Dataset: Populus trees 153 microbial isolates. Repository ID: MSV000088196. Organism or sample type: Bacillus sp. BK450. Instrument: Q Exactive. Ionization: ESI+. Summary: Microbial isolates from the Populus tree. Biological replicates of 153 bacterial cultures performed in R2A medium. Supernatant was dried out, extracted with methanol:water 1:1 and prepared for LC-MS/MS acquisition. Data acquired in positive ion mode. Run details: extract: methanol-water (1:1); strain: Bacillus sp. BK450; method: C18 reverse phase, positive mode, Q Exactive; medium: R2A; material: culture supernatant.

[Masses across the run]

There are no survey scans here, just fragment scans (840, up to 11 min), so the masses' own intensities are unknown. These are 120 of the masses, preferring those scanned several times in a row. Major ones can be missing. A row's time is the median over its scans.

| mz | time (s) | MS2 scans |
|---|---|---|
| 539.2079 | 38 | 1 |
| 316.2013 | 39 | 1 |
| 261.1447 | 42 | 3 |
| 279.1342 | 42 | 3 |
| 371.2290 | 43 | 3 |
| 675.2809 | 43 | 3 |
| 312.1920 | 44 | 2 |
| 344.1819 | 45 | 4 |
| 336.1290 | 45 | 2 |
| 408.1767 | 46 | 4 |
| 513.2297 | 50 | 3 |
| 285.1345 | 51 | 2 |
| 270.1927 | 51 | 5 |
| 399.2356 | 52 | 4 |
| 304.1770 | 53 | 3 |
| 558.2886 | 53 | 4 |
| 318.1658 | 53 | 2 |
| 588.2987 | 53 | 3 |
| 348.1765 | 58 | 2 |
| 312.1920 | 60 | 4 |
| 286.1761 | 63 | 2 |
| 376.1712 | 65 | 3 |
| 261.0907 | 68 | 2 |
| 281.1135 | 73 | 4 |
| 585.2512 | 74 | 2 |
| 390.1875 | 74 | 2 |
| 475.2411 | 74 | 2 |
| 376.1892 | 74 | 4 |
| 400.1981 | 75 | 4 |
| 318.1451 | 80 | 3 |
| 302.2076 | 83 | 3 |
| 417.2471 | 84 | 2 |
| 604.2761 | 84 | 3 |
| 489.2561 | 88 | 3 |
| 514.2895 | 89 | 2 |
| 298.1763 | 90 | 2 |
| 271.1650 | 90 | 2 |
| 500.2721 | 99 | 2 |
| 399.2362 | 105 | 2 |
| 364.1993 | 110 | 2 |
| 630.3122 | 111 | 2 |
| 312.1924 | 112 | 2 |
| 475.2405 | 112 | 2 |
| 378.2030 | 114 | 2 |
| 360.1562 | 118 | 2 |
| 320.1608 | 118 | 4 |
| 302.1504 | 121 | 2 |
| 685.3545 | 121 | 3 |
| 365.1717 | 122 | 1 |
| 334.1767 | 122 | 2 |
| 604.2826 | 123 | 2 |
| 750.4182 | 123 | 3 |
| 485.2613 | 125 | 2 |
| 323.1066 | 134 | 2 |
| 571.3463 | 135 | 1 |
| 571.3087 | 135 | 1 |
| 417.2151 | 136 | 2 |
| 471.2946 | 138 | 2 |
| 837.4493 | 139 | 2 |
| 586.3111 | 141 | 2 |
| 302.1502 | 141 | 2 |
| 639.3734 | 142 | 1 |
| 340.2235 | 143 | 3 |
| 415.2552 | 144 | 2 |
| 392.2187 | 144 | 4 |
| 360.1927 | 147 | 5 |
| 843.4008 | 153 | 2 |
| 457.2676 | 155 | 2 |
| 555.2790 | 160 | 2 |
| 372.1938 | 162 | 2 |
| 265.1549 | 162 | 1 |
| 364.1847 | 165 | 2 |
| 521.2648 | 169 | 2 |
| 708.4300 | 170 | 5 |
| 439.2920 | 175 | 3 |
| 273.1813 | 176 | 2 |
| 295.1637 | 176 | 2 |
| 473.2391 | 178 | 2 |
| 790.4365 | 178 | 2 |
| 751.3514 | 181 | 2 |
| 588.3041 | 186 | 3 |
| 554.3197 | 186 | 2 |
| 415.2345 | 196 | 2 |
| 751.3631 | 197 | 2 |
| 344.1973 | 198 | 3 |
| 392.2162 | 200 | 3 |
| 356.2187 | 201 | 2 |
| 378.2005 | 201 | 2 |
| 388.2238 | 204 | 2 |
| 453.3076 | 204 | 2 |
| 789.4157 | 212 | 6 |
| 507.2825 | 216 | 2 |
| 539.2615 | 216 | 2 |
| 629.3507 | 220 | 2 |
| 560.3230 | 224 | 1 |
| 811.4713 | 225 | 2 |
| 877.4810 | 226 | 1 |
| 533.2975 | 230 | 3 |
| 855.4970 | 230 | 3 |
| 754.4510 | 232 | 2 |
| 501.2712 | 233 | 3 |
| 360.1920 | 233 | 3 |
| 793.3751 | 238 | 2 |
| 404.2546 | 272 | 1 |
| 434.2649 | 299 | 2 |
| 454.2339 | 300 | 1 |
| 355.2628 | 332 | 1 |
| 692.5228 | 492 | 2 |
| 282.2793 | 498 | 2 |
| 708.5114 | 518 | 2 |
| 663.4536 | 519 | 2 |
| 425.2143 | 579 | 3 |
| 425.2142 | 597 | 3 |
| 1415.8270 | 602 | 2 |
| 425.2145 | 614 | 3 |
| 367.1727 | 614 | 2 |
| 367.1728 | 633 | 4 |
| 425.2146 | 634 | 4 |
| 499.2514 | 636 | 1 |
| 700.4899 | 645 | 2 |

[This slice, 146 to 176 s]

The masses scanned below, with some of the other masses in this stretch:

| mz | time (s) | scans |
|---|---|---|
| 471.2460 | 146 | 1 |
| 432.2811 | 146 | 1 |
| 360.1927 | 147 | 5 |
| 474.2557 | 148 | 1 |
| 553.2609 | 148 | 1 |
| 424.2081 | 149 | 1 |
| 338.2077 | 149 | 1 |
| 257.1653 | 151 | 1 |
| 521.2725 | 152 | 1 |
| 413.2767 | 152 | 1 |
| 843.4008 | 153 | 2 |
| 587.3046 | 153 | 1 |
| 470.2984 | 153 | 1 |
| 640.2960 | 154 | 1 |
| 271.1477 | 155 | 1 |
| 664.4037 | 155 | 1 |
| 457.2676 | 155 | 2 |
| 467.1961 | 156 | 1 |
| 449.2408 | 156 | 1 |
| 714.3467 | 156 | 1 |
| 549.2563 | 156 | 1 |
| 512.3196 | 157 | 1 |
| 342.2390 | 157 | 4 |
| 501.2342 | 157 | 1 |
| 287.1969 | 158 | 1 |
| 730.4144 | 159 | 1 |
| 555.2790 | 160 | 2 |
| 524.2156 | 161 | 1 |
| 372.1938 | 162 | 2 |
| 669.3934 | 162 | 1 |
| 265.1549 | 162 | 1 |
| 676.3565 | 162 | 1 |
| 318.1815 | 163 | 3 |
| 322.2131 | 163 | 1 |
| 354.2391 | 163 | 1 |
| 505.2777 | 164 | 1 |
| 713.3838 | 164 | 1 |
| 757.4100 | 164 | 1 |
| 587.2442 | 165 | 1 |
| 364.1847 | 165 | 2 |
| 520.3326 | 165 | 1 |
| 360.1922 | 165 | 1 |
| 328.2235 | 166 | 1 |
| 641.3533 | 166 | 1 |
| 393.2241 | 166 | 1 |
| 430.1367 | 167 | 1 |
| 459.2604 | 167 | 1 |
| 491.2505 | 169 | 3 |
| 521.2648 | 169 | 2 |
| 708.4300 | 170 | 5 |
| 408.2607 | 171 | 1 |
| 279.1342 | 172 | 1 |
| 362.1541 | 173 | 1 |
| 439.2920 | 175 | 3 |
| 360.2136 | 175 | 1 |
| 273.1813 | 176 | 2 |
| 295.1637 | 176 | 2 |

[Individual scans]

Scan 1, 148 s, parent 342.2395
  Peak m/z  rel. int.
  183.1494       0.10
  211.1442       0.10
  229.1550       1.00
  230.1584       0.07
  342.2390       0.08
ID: diprotin A, CCC(C)C(N)C(=O)N1CCCC1C(=O)NC(C(=O)O)C(C)CC or a close isomer (C17H31N3O4, [M+H]+).
Annotated peaks: 183.1494 C10H19N2O+ | 211.1442 C11H19N2O2+ | 229.1550 C11H21N2O3+ | 342.2390 C17H32N3O4+ (precursor)
Chance of each structure for C17H31N3O4 [M+H]+: diprotin A, CCC(C)C(N)C(=O)N1CCCC1C(=O)NC(C(=O)O)C(C)CC: 0.19 | Leu-Pro-Ile, CCC(C)C(NC(=O)C1CCCN1C(=O)C(N)CC(C)C)C(=O)O: 0.07 | Ile-Pro-Leu, CCC(C)C(N)C(=O)N1CCCC1C(=O)NC(CC(C)C)C(=O)O: 0.06 | Leu-Pro-Leu, CC(C)CC(N)C(=O)N1CCCC1C(=O)NC(CC(C)C)C(=O)O: 0.05 | none of these: 0.63

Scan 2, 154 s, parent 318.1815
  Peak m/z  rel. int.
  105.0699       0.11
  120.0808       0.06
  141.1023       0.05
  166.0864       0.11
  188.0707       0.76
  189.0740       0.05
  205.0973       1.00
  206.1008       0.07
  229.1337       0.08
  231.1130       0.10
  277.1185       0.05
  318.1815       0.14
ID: Ion formula C17H24N3O3+; adduct and structure open.
Annotated peaks: 105.0699 C8H9+ | 141.1023 C7H13N2O+ | 166.0864 C9H12NO2+ | 188.0707 C11H10NO2+ | 205.0973 C11H13N2O2+ | 229.1337 C14H17N2O+ | 231.1130 C13H15N2O2+ | 318.1815 C17H24N3O3+ (precursor)

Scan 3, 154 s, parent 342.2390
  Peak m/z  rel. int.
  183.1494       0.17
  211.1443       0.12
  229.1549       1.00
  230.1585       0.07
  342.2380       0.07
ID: diprotin A, CCC(C)C(N)C(=O)N1CCCC1C(=O)NC(C(=O)O)C(C)CC or a close isomer (C17H31N3O4, [M+H]+).
Annotated peaks: 183.1494 C10H19N2O+ | 211.1443 C11H19N2O2+ | 229.1549 C11H21N2O3+ | 342.2380 C17H32N3O4+ (precursor)
Chance of each structure for C17H31N3O4 [M+H]+: diprotin A, CCC(C)C(N)C(=O)N1CCCC1C(=O)NC(C(=O)O)C(C)CC: 0.19 | Leu-Pro-Ile, CCC(C)C(NC(=O)C1CCCN1C(=O)C(N)CC(C)C)C(=O)O: 0.07 | Ile-Pro-Leu, CCC(C)C(N)C(=O)N1CCCC1C(=O)NC(CC(C)C)C(=O)O: 0.06 | Leu-Pro-Leu, CC(C)CC(N)C(=O)N1CCCC1C(=O)NC(CC(C)C)C(=O)O: 0.05 | none of these: 0.63

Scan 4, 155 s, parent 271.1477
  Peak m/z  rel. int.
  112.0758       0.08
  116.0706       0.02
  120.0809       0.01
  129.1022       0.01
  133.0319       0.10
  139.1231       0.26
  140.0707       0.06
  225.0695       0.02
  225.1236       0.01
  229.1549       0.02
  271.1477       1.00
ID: Small ions: 140.0707 C7H10NO2+, 139.1231 C8H15N2+, 116.0706 C5H10NO2+, 112.0758 C6H10NO+. Tentative formulas, best first: C13H23N2O2S+ 0.40.

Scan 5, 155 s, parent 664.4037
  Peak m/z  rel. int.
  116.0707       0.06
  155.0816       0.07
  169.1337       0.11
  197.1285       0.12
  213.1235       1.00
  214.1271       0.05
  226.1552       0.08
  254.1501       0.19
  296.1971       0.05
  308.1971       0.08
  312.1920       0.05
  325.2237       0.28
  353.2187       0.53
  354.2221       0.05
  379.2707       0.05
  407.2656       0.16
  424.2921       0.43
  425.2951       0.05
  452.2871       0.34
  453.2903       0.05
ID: C32H54N7O8+; most likely C32H53N7O8 as [M+H]+. No structure assigned.
Annotated peaks: 116.0707 C5H10NO2+ | 155.0816 C7H11N2O2+ | 169.1337 C9H17N2O+ | 197.1285 C10H17N2O2+ | 213.1235 C10H17N2O3+ | 226.1552 C11H20N3O2+ | 254.1501 C12H20N3O3+ | 296.1971 C15H26N3O3+ | 308.1971 C16H26N3O3+ | 312.1920 C15H26N3O4+ | 452.2871 C22H38N5O5+

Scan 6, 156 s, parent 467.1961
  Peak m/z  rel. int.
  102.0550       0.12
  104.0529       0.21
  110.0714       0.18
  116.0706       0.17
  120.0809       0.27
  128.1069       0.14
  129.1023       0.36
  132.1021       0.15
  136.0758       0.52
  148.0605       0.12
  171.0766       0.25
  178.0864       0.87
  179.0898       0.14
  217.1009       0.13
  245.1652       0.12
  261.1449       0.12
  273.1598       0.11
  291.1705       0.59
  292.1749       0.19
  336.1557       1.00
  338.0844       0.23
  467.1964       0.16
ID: Small ions: 171.0766 C7H11N2O3+, 148.0605 C5H10NO4+, 136.0758 C8H10NO+, 132.1021 C6H14NO2+, 128.1069 C7H14NO+, 116.0706 C5H10NO2+, 110.0714 C5H8N3+, 102.0550 C4H8NO2+. Often a marker: 136.0758 (tyrosine immonium), 110.0714 (histidine immonium); isomers are possible. Tentative formulas, best first: C21H31N4O6S+ 0.33.

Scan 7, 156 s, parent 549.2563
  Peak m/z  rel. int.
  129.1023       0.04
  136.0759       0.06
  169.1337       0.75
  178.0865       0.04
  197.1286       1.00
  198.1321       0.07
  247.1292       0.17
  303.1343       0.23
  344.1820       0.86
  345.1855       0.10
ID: C26H37N4O9+; most likely C26H36N4O9 as [M+H]+. No structure assigned.
Annotated peaks: 136.0759 C8H10NO+ | 169.1337 C9H17N2O+ | 178.0865 C10H12NO2+ | 197.1286 C10H17N2O2+ | 247.1292 C10H19N2O5+ | 303.1343 C16H19N2O4+ | 344.1820 C15H26N3O6+

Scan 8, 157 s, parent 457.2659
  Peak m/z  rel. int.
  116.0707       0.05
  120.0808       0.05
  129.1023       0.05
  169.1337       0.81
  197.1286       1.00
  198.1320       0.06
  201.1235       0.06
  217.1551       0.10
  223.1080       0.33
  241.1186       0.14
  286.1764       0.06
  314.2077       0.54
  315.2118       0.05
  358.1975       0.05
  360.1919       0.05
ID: C21H37N4O7+; most likely C21H36N4O7 as [M+H]+. No structure assigned.
Annotated peaks: 116.0707 C5H10NO2+ | 169.1337 C9H17N2O+ | 197.1286 C10H17N2O2+ | 201.1235 C9H17N2O3+ | 217.1551 C10H21N2O3+ | 223.1080 C11H15N2O3+ | 241.1186 C11H17N2O4+ | 286.1764 C13H24N3O4+ | 314.2077 C15H28N3O4+ | 358.1975 C16H28N3O6+ | 360.1919 C19H26N3O4+
Chance of each structure for C21H36N4O7 [M+H]+: CC(=O)NC(C(=O)N1CCCC1C(=O)NC(C(=O)NC(C(=O)O)C(C)C)C(C)C)C(C)O (in silico): 0.10 | none of these: 0.90

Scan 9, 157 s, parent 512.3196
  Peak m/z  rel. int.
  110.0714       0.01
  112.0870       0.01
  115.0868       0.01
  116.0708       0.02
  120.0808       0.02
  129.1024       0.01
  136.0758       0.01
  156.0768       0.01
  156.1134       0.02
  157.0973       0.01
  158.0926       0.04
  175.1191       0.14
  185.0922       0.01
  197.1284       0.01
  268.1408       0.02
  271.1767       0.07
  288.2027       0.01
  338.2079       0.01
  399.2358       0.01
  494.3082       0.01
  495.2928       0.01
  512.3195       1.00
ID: C23H42N7O6+; most likely C23H41N7O6 as [M+H]+. No structure assigned.
Annotated peaks: 110.0714 C5H8N3+ | 112.0870 C5H10N3+ | 115.0868 C5H11N2O+ | 116.0708 C5H10NO2+ | 136.0758 C8H10NO+ | 156.0768 C6H10N3O2+ | 156.1134 C7H14N3O+ | 157.0973 C7H13N2O2+ | 158.0926 C6H12N3O2+ | 175.1191 C6H15N4O2+ | 185.0922 C8H13N2O3+ | 197.1284 C10H17N2O2+ | 268.1408 C11H18N5O3+ | 271.1767 C12H23N4O3+ | 288.2027 C12H26N5O3+ | 338.2079 C17H28N3O4+ | 399.2358 C17H31N6O5+ | 494.3082 C23H40N7O5+ | 495.2928 C23H39N6O6+ | 512.3195 C23H42N7O6+ (precursor)

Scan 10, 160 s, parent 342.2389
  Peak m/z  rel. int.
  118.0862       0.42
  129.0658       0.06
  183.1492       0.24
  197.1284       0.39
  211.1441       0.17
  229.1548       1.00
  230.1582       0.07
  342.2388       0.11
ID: diprotin A, CCC(C)C(N)C(=O)N1CCCC1C(=O)NC(C(=O)O)C(C)CC or a close isomer (C17H31N3O4, [M+H]+).
Annotated peaks: 118.0862 C5H12NO2+ | 129.0658 C5H9N2O2+ | 183.1492 C10H19N2O+ | 197.1284 C10H17N2O2+ | 211.1441 C11H19N2O2+ | 229.1548 C11H21N2O3+ | 342.2388 C17H32N3O4+ (precursor)
Chance of each structure for C17H31N3O4 [M+H]+: diprotin A, CCC(C)C(N)C(=O)N1CCCC1C(=O)NC(C(=O)O)C(C)CC: 0.18 | Leu-Pro-Ile, CCC(C)C(NC(=O)C1CCCN1C(=O)C(N)CC(C)C)C(=O)O: 0.07 | Ile-Pro-Leu, CCC(C)C(N)C(=O)N1CCCC1C(=O)NC(CC(C)C)C(=O)O: 0.06 | Leu-Pro-Leu, CC(C)CC(N)C(=O)N1CCCC1C(=O)NC(CC(C)C)C(=O)O: 0.05 | none of these: 0.64

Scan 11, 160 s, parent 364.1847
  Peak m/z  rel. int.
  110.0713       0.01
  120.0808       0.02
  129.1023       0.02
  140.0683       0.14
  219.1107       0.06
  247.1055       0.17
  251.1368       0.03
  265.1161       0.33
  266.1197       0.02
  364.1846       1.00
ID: C16H27N3NaO5+; most likely C16H27N3O5 as [M+Na]+. No structure assigned.
Annotated peaks: 110.0713 C5H8N3+ | 140.0683 C5H11NNaO2+ | 219.1107 C10H16N2NaO2+ | 247.1055 C11H16N2NaO3+ | 251.1368 C11H20N2NaO3+ | 265.1161 C11H18N2NaO4+ | 364.1846 C16H27N3NaO5+ (precursor)

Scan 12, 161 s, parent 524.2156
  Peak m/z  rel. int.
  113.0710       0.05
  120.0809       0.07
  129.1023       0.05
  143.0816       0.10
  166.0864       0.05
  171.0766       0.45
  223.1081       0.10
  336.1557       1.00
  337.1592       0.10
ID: C23H34N5O7S+; most likely C23H33N5O7S as [M+H]+. No structure assigned.
Annotated peaks: 113.0710 C5H9N2O+ | 143.0816 C6H11N2O2+ | 166.0864 C9H12NO2+ | 171.0766 C7H11N2O3+ | 223.1081 C11H15N2O3+ | 336.1557 C16H22N3O5+
Chance of each structure for C23H33N5O7S [M+H]+: CSCCC(NC(=O)CN)C(=O)N1CC(O)CC1C(=O)NCC(=O)NC(Cc1ccccc1)C(=O)O (in silico): 0.17 | none of these: 0.83

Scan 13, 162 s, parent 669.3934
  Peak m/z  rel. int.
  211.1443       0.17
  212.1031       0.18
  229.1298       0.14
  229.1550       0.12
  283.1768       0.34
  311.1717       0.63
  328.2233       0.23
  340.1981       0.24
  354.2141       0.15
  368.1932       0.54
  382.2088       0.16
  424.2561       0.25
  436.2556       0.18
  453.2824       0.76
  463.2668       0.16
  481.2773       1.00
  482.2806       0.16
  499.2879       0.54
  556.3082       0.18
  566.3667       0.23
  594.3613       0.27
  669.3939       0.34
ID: C30H53N8O9+; most likely C30H52N8O9 as [M+H]+. No structure assigned. Likely class: Polypeptides.
Annotated peaks: 211.1443 C11H19N2O2+ | 212.1031 C9H14N3O3+ | 229.1298 C9H17N4O3+ | 229.1550 C11H21N2O3+ | 283.1768 C13H23N4O3+ | 311.1717 C14H23N4O4+ | 328.2233 C16H30N3O4+ | 354.2141 C16H28N5O4+ | 481.2773 C22H37N6O6+ | 499.2879 C22H39N6O7+ | 556.3082 C24H42N7O8+ | 566.3667 C27H48N7O6+ | 594.3613 C28H48N7O7+ | 669.3939 C30H53N8O9+ (precursor)

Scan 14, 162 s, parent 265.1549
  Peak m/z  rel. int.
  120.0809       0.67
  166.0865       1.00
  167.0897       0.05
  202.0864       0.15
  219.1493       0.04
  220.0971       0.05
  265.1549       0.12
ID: C14H21N2O3+; most likely C14H20N2O3 as [M+H]+. No structure assigned.
Annotated peaks: 166.0865 C9H12NO2+ | 202.0864 C12H12NO2+ | 219.1493 C13H19N2O+ | 220.0971 C12H14NO3+ | 265.1549 C14H21N2O3+ (precursor)
Chance of each structure for C14H20N2O3 [M+H]+: Valylphenylalanine, CC(C)C(N)C(=O)NC(Cc1ccccc1)C(=O)O: 0.14 | 2-(5-aminopentanoylamino)-3-phenylpropanoic acid, NCCCCC(=O)NC(Cc1ccccc1)C(=O)O: 0.04 | none of these: 0.82

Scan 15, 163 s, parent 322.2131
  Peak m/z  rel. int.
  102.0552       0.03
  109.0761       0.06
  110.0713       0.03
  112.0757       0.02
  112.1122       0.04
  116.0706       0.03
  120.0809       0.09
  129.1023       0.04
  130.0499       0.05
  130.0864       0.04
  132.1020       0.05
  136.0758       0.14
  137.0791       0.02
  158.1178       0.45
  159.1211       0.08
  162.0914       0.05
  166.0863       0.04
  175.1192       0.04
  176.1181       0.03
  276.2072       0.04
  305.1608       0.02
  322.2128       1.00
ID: Ion formula C17H28N3O3+; adduct and structure open.
Annotated peaks: 102.0552 C4H8NO2+ | 109.0761 C6H9N2+ | 110.0713 C5H8N3+ | 112.0757 C6H10NO+ | 112.1122 C7H14N+ | 116.0706 C5H10NO2+ | 130.0499 C5H8NO3+ | 130.0864 C6H12NO2+ | 132.1020 C6H14NO2+ | 136.0758 C8H10NO+ | 158.1178 C8H16NO2+ | 162.0914 C10H12NO+ | 166.0863 C9H12NO2+ | 176.1181 C10H14N3+ | 276.2072 C16H26N3O+ | 322.2128 C17H28N3O3+ (precursor)

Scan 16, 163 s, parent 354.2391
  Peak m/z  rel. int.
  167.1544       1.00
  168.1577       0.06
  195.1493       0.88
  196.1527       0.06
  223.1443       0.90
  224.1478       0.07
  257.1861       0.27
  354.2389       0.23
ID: C18H32N3O4+; most likely C18H31N3O4 as [M+H]+. No structure assigned.
Annotated peaks: 167.1544 C10H19N2+ | 195.1493 C11H19N2O+ | 223.1443 C12H19N2O2+ | 257.1861 C13H25N2O3+ | 354.2389 C18H32N3O4+ (precursor)

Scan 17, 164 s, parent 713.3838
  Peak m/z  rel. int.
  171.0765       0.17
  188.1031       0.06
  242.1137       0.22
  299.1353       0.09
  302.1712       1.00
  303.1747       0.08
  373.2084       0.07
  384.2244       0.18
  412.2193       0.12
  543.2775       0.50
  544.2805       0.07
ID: Ion formula C34H54N6NaO9+; adduct and structure open. Another ion of the same compound would help confirm this.
Annotated peaks: 171.0765 C7H11N2O3+ | 188.1031 C7H14N3O3+ | 242.1137 C10H16N3O4+ | 299.1353 C12H19N4O5+ | 302.1712 C13H24N3O5+ | 373.2084 C16H29N4O6+ | 412.2193 C18H30N5O6+

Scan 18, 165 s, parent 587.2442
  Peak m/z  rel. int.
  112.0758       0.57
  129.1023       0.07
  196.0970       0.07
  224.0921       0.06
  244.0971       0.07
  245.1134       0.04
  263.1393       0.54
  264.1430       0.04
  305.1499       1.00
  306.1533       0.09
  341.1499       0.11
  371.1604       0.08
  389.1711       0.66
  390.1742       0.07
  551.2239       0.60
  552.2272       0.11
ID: C26H39N2O13+; most likely C26H38N2O13 as [M+H]+. No structure assigned.
Annotated peaks: 112.0758 C6H10NO+ | 196.0970 C10H14NO3+ | 224.0921 C11H14NO4+ | 244.0971 C14H14NO3+ | 245.1134 C10H17N2O5+ | 263.1393 C14H19N2O3+ | 305.1499 C16H21N2O4+ | 389.1711 C20H25N2O6+ | 551.2239 C26H35N2O11+

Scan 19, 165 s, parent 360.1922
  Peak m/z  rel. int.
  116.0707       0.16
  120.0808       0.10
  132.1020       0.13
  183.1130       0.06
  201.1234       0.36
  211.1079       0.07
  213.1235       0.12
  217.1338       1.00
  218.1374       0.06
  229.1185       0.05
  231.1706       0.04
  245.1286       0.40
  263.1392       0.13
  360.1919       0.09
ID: C19H26N3O4+; most likely C19H25N3O4 as [M+H]+. No structure assigned.
Annotated peaks: 116.0707 C5H10NO2+ | 132.1020 C6H14NO2+ | 183.1130 C9H15N2O2+ | 201.1234 C9H17N2O3+ | 211.1079 C10H15N2O3+ | 213.1235 C10H17N2O3+ | 217.1338 C13H17N2O+ | 229.1185 C10H17N2O4+ | 245.1286 C14H17N2O2+ | 263.1392 C14H19N2O3+ | 360.1919 C19H26N3O4+ (precursor)
Chance of each structure for C19H25N3O4 [M+H]+: Pro-Phe-Pro, O=C(NC(Cc1ccccc1)C(=O)N1CCCC1C(=O)O)C1CCCN1: 0.46 | Phe-Pro-Pro, NC(Cc1ccccc1)C(=O)N1CCCC1C(=O)N1CCCC1C(=O)O: 0.19 | none of these: 0.35

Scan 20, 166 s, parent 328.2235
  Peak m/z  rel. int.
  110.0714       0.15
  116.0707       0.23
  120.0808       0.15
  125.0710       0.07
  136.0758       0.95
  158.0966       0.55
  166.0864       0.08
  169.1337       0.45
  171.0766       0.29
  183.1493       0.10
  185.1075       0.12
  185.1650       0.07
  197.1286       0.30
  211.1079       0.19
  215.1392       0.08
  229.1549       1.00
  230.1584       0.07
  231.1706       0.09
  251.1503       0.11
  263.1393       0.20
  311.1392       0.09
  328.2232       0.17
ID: C16H30N3O4+; most likely C16H29N3O4 as [M+H]+. No structure assigned.
Annotated peaks: 110.0714 C5H8N3+ | 116.0707 C5H10NO2+ | 125.0710 C6H9N2O+ | 136.0758 C8H10NO+ | 158.0966 C11H12N+ | 166.0864 C9H12NO2+ | 169.1337 C9H17N2O+ | 171.0766 C7H11N2O3+ | 183.1493 C10H19N2O+ | 185.1650 C10H21N2O+ | 197.1286 C10H17N2O2+ | 211.1079 C10H15N2O3+ | 215.1392 C10H19N2O3+ | 229.1549 C11H21N2O3+ | 231.1706 C11H23N2O3+ | 328.2232 C16H30N3O4+ (precursor)

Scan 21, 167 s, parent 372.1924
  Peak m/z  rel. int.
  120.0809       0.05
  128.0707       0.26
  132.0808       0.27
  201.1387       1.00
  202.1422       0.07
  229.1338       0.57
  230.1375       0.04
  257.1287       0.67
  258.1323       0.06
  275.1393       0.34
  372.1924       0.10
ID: C20H26N3O4+; most likely C20H25N3O4 as [M+H]+. No structure assigned. Likely class: Carboxylic acids and derivatives.
Annotated peaks: 128.0707 C6H10NO2+ | 132.0808 C9H10N+ | 201.1387 C13H17N2+ | 229.1338 C14H17N2O+ | 257.1287 C15H17N2O2+ | 275.1393 C15H19N2O3+ | 372.1924 C20H26N3O4+ (precursor)

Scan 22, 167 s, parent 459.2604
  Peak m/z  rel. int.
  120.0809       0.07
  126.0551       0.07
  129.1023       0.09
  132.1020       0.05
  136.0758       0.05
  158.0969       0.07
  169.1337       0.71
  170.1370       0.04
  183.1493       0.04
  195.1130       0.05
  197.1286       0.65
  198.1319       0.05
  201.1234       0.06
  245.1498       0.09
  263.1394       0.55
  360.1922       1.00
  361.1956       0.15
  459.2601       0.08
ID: C24H35N4O5+; most likely C24H34N4O5 as [M+H]+. No structure assigned.
Annotated peaks: 126.0551 C6H8NO2+ | 132.1020 C6H14NO2+ | 136.0758 C8H10NO+ | 158.0969 C11H12N+ | 169.1337 C9H17N2O+ | 183.1493 C10H19N2O+ | 195.1130 C10H15N2O2+ | 197.1286 C10H17N2O2+ | 201.1234 C9H17N2O3+ | 245.1498 C11H21N2O4+ | 263.1394 C14H19N2O3+ | 360.1922 C19H26N3O4+ | 459.2601 C24H35N4O5+ (precursor)
Chance of each structure for C24H34N4O5 [M+H]+: CC(C)C(N)C(=O)N1CCCC1C(=O)N1CCCC1C(=O)NC(Cc1ccccc1)C(=O)O (in silico): 0.23 | none of these: 0.77

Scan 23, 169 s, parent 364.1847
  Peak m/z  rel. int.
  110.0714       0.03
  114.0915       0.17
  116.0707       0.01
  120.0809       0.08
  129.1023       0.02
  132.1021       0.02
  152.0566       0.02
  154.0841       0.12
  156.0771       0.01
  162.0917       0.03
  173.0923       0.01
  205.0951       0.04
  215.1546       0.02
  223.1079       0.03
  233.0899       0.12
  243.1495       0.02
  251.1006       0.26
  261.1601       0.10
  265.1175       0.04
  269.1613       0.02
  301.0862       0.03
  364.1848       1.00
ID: C16H27N3NaO5+; most likely C16H27N3O5 as [M+Na]+. No structure assigned.
Annotated peaks: 110.0714 C5H8N3+ | 114.0915 C6H12NO+ | 116.0707 C5H10NO2+ | 132.1021 C6H14NO2+ | 154.0841 C6H13NNaO2+ | 156.0771 C6H10N3O2+ | 162.0917 C10H12NO+ | 173.0923 C7H13N2O3+ | 205.0951 C9H14N2NaO2+ | 215.1546 C14H19N2+ | 223.1079 C11H15N2O3+ | 233.0899 C10H14N2NaO3+ | 243.1495 C15H19N2O+ | 251.1006 C10H16N2NaO4+ | 261.1601 C15H21N2O2+ | 265.1175 C13H17N2O4+ | 364.1848 C16H27N3NaO5+ (precursor)

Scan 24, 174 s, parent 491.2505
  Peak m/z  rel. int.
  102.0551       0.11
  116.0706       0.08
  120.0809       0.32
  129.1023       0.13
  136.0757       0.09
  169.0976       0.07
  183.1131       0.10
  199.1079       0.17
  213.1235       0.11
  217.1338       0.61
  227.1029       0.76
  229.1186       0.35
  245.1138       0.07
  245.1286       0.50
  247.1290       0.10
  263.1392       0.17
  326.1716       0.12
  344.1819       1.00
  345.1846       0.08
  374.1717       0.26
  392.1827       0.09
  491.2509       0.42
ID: C24H35N4O7+; most likely C24H34N4O7 as [M+H]+. No structure assigned.
Annotated peaks: 102.0551 C4H8NO2+ | 116.0706 C5H10NO2+ | 136.0757 C8H10NO+ | 169.0976 C8H13N2O2+ | 183.1131 C9H15N2O2+ | 199.1079 C9H15N2O3+ | 213.1235 C10H17N2O3+ | 217.1338 C13H17N2O+ | 227.1029 C10H15N2O4+ | 229.1186 C10H17N2O4+ | 245.1138 C10H17N2O5+ | 245.1286 C14H17N2O2+ | 247.1290 C10H19N2O5+ | 263.1392 C14H19N2O3+ | 326.1716 C15H24N3O5+ | 344.1819 C15H26N3O6+ | 374.1717 C19H24N3O5+ | 392.1827 C19H26N3O6+ | 491.2509 C24H35N4O7+ (precursor)
Chance of each structure for C24H34N4O7 [M+H]+: CC(C)C(NC(=O)C(CCC(=O)O)NC(=O)C1CCCN1C(=O)C(N)Cc1ccccc1)C(=O)O (in silico): 0.23 | none of these: 0.77

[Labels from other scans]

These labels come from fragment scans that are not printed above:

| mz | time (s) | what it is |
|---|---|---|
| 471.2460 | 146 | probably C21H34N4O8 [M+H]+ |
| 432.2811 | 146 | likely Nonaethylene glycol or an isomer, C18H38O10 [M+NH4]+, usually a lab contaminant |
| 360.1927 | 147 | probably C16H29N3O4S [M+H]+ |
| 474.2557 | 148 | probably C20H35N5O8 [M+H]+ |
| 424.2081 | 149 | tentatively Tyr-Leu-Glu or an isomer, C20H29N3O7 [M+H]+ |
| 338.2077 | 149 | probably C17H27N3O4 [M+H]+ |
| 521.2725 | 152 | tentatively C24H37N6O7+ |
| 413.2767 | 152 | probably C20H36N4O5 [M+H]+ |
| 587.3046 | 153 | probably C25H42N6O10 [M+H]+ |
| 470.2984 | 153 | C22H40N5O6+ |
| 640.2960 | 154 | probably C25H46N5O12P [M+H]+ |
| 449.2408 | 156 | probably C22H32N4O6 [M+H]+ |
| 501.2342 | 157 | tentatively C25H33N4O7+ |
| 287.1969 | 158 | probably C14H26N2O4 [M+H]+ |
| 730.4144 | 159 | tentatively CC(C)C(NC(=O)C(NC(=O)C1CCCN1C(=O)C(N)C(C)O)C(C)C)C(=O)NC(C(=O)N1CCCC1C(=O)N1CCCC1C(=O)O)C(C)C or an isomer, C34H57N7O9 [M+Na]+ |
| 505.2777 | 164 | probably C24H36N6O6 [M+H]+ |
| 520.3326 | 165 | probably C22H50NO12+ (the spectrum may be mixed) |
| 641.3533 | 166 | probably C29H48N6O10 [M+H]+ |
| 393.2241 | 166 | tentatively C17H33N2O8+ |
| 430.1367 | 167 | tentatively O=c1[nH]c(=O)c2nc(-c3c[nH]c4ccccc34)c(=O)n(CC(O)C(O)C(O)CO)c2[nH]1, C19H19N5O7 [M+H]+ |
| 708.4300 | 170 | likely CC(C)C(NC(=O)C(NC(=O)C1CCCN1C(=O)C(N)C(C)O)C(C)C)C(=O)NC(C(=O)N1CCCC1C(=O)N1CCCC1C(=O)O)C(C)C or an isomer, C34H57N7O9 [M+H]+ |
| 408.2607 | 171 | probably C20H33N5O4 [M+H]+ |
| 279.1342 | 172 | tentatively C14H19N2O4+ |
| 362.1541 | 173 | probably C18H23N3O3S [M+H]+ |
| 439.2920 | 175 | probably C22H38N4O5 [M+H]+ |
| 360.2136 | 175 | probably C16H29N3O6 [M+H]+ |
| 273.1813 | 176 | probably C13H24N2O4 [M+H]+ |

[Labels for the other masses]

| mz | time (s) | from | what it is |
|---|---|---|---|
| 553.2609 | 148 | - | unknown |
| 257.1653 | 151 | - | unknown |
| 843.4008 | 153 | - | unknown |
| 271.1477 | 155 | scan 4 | unknown |
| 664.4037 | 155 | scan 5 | probably C32H53N7O8 [M+H]+ |
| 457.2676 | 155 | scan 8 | probably C21H36N4O7 [M+H]+ |
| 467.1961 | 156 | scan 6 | unknown |
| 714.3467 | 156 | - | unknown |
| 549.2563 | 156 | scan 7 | probably C26H36N4O9 [M+H]+ |
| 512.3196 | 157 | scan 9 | probably C23H41N7O6 [M+H]+ |
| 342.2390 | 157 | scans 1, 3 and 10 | diprotin A or an isomer, C17H31N3O4 [M+H]+ |
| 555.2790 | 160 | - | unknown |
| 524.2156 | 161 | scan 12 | probably C23H33N5O7S [M+H]+ |
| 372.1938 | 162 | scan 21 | probably C20H25N3O4 [M+H]+ |
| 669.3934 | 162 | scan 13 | probably C30H52N8O9 [M+H]+ |
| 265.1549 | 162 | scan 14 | probably C14H20N2O3 [M+H]+ |
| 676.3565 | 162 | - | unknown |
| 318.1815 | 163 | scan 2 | C17H24N3O3+ |
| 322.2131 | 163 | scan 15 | C17H28N3O3+ |
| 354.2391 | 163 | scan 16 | probably C18H31N3O4 [M+H]+ |
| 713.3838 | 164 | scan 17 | probably C34H54N6NaO9+ |
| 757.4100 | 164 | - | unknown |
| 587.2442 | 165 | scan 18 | probably C26H38N2O13 [M+H]+ |
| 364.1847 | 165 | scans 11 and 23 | probably C16H27N3O5 [M+Na]+ |
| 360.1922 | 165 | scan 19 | probably C19H25N3O4 [M+H]+ |
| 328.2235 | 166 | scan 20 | probably C16H29N3O4 [M+H]+ |
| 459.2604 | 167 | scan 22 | probably C24H34N4O5 [M+H]+ |
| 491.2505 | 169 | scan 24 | probably C24H34N4O7 [M+H]+ |
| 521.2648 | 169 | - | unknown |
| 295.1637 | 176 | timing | probably [M+Na]+ of the molecule that gives 273.1813 (C13H24N2O4) |

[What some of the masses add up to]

- At 176 s, 2 masses probably come from one molecule, C13H24N2O4: 273.1813 [M+H]+ and 295.1637 [M+Na]+.